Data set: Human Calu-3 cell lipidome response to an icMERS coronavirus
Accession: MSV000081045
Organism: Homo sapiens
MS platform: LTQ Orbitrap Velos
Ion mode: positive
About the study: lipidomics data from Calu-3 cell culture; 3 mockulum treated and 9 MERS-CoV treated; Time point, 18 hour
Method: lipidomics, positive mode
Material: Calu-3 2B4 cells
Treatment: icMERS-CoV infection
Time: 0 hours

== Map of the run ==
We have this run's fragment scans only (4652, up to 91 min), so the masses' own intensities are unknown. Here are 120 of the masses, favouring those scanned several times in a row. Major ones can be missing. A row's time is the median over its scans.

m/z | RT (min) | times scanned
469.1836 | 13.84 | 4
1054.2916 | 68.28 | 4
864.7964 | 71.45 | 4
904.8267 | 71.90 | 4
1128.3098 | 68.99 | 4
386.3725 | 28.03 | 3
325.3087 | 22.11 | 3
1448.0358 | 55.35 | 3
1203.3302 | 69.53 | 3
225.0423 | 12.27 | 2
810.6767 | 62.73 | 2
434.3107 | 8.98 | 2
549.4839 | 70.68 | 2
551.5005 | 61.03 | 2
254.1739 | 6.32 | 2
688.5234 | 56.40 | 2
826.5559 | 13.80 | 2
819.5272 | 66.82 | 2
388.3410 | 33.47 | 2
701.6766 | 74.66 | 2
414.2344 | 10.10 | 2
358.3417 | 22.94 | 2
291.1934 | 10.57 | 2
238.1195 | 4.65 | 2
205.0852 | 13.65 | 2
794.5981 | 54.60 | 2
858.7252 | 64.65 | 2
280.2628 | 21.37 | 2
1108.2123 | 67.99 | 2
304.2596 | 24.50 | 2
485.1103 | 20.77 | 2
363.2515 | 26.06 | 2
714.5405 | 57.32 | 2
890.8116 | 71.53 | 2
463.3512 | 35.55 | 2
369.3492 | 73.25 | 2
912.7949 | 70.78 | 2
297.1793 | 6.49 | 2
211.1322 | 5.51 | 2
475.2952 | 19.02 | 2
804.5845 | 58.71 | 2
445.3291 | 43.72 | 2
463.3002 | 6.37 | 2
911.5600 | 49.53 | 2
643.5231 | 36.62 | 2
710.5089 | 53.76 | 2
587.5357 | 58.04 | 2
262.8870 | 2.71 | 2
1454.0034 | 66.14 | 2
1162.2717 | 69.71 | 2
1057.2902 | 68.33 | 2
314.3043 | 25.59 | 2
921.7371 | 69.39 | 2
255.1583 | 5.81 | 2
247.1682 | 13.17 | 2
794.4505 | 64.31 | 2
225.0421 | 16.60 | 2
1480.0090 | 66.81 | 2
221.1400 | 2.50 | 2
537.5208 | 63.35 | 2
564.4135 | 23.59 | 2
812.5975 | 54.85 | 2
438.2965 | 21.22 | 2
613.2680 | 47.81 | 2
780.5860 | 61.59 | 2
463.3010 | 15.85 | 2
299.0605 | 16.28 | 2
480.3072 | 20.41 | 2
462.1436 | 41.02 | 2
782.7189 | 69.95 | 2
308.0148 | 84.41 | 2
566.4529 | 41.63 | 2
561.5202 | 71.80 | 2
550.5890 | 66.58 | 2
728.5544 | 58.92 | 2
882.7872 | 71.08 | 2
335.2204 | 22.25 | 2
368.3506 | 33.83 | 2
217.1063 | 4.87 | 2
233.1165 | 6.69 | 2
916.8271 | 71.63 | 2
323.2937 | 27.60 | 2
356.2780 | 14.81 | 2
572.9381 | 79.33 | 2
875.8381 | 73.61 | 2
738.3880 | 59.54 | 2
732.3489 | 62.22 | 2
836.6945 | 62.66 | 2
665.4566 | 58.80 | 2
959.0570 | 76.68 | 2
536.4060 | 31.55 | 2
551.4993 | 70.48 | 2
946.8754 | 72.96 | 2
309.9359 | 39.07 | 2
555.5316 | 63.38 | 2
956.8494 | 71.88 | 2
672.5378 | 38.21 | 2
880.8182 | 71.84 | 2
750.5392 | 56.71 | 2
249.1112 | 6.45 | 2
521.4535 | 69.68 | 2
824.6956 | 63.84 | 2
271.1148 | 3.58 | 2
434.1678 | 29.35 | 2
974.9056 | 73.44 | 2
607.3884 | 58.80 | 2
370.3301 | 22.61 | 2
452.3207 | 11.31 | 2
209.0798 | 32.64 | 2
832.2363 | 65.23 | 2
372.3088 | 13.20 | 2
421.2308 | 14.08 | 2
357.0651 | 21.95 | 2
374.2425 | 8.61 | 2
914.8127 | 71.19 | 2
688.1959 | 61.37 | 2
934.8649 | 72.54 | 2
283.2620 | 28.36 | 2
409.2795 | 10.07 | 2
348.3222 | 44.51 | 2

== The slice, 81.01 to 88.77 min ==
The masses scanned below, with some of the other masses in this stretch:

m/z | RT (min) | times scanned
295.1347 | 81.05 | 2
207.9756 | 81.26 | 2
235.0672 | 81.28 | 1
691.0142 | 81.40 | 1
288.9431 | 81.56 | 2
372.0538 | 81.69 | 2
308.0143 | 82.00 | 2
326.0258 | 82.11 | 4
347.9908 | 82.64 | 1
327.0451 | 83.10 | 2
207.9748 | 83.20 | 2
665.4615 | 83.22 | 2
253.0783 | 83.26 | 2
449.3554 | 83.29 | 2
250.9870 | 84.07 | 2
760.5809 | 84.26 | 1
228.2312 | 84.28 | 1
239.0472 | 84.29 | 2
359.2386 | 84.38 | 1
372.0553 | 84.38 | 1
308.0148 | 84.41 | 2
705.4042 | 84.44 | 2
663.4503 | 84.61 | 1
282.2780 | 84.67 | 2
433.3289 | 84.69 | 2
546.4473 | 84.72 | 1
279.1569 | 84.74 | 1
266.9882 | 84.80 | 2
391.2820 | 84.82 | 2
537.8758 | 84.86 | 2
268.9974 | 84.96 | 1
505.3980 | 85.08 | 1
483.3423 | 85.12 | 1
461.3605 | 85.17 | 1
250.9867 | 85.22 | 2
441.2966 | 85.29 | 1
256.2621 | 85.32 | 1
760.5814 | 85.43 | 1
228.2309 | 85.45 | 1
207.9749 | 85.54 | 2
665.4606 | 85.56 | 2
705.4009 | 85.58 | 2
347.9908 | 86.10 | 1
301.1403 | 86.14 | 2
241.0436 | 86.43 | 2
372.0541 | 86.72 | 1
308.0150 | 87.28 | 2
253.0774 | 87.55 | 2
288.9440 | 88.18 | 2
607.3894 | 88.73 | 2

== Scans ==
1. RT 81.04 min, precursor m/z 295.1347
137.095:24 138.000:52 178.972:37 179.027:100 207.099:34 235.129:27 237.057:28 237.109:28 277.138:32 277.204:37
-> No confident formula. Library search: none.

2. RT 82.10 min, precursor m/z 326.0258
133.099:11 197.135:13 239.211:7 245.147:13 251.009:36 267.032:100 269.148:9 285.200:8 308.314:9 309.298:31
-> Best ion formula, uncertain: C14H14Cl2N3S+.

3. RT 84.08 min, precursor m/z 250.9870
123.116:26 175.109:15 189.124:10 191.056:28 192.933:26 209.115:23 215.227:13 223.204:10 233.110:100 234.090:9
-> Likely inorganic or metal-containing ion. A better scan would help confirm this.

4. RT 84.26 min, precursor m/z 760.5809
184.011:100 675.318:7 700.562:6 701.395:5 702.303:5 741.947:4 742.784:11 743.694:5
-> Best ion formula, uncertain: C42H83NO8P+. A better scan would help confirm this.

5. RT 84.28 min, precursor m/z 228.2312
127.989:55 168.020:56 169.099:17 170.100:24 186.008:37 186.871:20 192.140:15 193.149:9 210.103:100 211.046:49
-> Best ion formula, uncertain: C14H30NO+. Some main peaks are unassigned, so the spectrum may be mixed.

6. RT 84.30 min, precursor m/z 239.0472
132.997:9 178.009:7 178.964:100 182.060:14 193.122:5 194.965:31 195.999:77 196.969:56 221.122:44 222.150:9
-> Likely inorganic or metal-containing ion. A better scan would help confirm this.

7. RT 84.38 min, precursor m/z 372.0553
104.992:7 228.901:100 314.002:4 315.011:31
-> Likely inorganic or metal-containing ion. A better scan would help confirm this.

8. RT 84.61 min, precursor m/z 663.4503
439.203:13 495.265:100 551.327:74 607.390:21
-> [M+H]+ of C42H63O4P; best candidate, uncertain: Tris(2,4-di-tert-butylphenyl)phosphate, CC(C)(C)c1ccc(OP(=O)(Oc2ccc(C(C)(C)C)cc2C(C)(C)C)Oc2ccc(C(C)(C)C)cc2C(C)(C)C)c(C(C)(C)C)c1.
Annotated peaks: 439.203 C26H32O4P+; 495.265 C30H40O4P+ loss of C12H24; 551.327 C34H48O4P+ loss of C8H16; 607.390 C38H56O4P+ loss of C4H8
Possible structures for C42H63O4P [M+H]+ (probability): Tris(2,4-di-tert-butylphenyl)phosphate, CC(C)(C)c1ccc(OP(=O)(Oc2ccc(C(C)(C)C)cc2C(C)(C)C)Oc2ccc(C(C)(C)C)cc2C(C)(C)C)c(C(C)(C)C)c1, p=0.54; tris(3,5-ditert-butylphenyl) phosphate, CC(C)(C)c1cc(OP(=O)(Oc2cc(C(C)(C)C)cc(C(C)(C)C)c2)Oc2cc(C(C)(C)C)cc(C(C)(C)C)c2)cc(C(C)(C)C)c1, p=0.04; other, p=0.42

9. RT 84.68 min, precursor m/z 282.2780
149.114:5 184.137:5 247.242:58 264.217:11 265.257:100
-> Composition C18H36NO+; not identified further. Some main peaks are unassigned, so the spectrum may be mixed.

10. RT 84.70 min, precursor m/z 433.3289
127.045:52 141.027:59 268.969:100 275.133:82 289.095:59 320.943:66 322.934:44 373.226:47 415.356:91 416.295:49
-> Best ion formula, uncertain: C27H45O4+. Some main peaks are unassigned, so the spectrum may be mixed.

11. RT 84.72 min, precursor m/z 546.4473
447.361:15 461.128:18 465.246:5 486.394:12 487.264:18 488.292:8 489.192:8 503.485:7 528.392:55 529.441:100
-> Best ion formula, uncertain: C34H60NO4+. A better scan would help confirm this.

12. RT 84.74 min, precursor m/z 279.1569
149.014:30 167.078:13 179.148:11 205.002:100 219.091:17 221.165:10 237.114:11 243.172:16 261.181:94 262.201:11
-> Best ion formula, uncertain: C16H23O4+. A better scan would help confirm this. Some main peaks are unassigned, so the spectrum may be mixed.

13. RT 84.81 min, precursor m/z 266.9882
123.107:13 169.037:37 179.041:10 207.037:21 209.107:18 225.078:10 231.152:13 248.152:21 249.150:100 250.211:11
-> Likely inorganic or metal-containing ion. A better scan would help confirm this.

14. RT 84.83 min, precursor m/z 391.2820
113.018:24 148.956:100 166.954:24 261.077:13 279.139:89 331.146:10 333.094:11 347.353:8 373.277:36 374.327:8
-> Best ion formula, uncertain: C24H39O4+. Some main peaks are unassigned, so the spectrum may be mixed.

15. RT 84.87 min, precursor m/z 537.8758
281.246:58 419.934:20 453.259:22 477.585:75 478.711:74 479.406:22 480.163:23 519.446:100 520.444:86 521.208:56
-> Likely inorganic or metal-containing ion. A better scan would help confirm this.

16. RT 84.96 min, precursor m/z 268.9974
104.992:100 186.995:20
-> Probably not a sample metabolite as such: salt cluster ion, C6H9O6Na4+.

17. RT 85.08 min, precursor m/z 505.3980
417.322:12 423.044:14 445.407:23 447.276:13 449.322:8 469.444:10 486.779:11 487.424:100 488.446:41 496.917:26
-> Best ion formula, uncertain: C30H53N2O4+. A better scan would help confirm this.

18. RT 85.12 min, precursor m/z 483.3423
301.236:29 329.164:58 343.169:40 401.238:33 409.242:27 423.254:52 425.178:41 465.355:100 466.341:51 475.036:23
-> Best ion formula, uncertain: C29H48NaO4+. This ion alone may not settle the call.

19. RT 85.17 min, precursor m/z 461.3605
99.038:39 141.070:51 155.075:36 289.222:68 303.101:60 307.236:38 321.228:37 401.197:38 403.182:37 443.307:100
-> Best ion formula, uncertain: C29H49O4+. A better scan would help confirm this. Some main peaks are unassigned, so the spectrum may be mixed.

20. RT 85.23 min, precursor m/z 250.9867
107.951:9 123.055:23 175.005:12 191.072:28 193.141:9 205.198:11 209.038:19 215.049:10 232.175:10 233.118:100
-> Likely inorganic or metal-containing ion. A better scan would help confirm this.

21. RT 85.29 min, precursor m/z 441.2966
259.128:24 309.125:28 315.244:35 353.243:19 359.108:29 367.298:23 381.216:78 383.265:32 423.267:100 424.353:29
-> Best ion formula, uncertain: C26H42NaO4+. This ion alone may not settle the call.

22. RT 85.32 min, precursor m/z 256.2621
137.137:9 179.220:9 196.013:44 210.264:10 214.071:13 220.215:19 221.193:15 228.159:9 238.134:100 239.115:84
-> Best ion formula, uncertain: C16H34NO+. Some main peaks are unassigned, so the spectrum may be mixed.

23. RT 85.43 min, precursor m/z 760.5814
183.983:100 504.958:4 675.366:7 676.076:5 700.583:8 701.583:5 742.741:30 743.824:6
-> Best ion formula, uncertain: C42H83NO8P+. Some main peaks are unassigned, so the spectrum may be mixed.

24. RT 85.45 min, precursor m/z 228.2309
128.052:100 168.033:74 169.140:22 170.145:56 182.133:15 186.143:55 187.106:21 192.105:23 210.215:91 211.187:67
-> Best ion formula, uncertain: C14H30NO+. A better scan would help confirm this. Some main peaks are unassigned, so the spectrum may be mixed.

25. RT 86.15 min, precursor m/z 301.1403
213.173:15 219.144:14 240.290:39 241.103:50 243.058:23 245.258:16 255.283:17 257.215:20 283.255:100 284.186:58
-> Best ion formula, uncertain: C16H22NaO4+. This ion alone may not settle the call. Some main peaks are unassigned, so the spectrum may be mixed.

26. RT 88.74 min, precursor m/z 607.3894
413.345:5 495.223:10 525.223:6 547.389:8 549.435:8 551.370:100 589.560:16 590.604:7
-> Best ion formula, uncertain: C38H56O4P+. A better scan would help confirm this.

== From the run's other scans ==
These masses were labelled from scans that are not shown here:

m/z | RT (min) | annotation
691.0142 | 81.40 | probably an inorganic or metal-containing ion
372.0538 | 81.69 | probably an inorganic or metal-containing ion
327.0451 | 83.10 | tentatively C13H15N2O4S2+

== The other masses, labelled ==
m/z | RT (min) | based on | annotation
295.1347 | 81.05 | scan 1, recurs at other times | unassigned (perhaps background, or a peak's tail)
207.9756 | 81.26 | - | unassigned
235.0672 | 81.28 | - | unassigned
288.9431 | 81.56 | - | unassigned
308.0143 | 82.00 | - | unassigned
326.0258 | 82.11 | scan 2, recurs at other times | tentatively C14H14Cl2N3S+ (perhaps background, or a peak's tail)
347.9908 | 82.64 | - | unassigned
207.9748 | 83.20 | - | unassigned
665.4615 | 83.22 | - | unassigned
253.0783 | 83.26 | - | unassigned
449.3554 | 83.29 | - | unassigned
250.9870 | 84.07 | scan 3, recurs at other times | probably an inorganic or metal-containing ion (perhaps background, or a peak's tail)
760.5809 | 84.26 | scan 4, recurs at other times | tentatively C42H83NO8P+ (perhaps background, or a peak's tail)
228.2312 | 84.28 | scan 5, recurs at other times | tentatively C14H30NO+ (the spectrum may be mixed) (perhaps background, or a peak's tail)
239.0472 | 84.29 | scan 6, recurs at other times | probably an inorganic or metal-containing ion (perhaps background, or a peak's tail)
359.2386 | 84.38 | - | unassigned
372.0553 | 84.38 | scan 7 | probably an inorganic or metal-containing ion
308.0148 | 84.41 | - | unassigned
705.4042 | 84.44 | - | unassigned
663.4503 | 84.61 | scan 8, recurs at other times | tentatively Tris(2,4-di-tert-butylphenyl)phosphate, C42H63O4P [M+H]+, usually a lab contaminant (perhaps background, or a peak's tail)
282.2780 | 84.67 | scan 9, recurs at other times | probably C18H36NO+ (the spectrum may be mixed) (perhaps background, or a peak's tail)
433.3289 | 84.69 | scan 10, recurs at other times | tentatively C27H45O4+ (the spectrum may be mixed) (perhaps background, or a peak's tail)
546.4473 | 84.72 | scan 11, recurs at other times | tentatively C34H60NO4+ (perhaps background, or a peak's tail)
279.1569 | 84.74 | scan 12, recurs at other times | tentatively C16H23O4+ (the spectrum may be mixed) (perhaps background, or a peak's tail)
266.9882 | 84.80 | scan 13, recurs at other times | probably an inorganic or metal-containing ion (perhaps background, or a peak's tail)
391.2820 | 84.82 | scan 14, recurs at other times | tentatively C24H39O4+ (the spectrum may be mixed) (perhaps background, or a peak's tail)
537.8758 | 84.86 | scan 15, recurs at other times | probably an inorganic or metal-containing ion (perhaps background, or a peak's tail)
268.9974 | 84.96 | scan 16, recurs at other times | probably a salt cluster ion (perhaps background, or a peak's tail)
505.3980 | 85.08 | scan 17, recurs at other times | tentatively C30H53N2O4+ (perhaps background, or a peak's tail)
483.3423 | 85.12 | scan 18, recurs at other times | tentatively C29H48NaO4+ (perhaps background, or a peak's tail)
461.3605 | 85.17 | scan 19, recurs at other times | tentatively C29H49O4+ (the spectrum may be mixed) (perhaps background, or a peak's tail)
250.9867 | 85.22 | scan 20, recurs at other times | probably an inorganic or metal-containing ion (perhaps background, or a peak's tail)
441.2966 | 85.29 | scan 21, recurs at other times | tentatively C26H42NaO4+ (perhaps background, or a peak's tail)
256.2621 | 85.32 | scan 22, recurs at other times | tentatively C16H34NO+ (the spectrum may be mixed) (perhaps background, or a peak's tail)
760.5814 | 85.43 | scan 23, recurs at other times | tentatively C42H83NO8P+ (the spectrum may be mixed) (perhaps background, or a peak's tail)
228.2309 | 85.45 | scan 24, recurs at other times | tentatively C14H30NO+ (the spectrum may be mixed) (perhaps background, or a peak's tail)
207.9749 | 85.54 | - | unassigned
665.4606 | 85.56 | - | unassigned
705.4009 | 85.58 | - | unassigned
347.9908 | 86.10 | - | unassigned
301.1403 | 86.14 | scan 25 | tentatively C16H22NaO4+ (the spectrum may be mixed)
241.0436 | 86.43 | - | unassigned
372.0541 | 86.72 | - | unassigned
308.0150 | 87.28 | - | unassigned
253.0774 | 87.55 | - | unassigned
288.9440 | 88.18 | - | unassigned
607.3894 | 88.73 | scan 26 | tentatively C38H56O4P+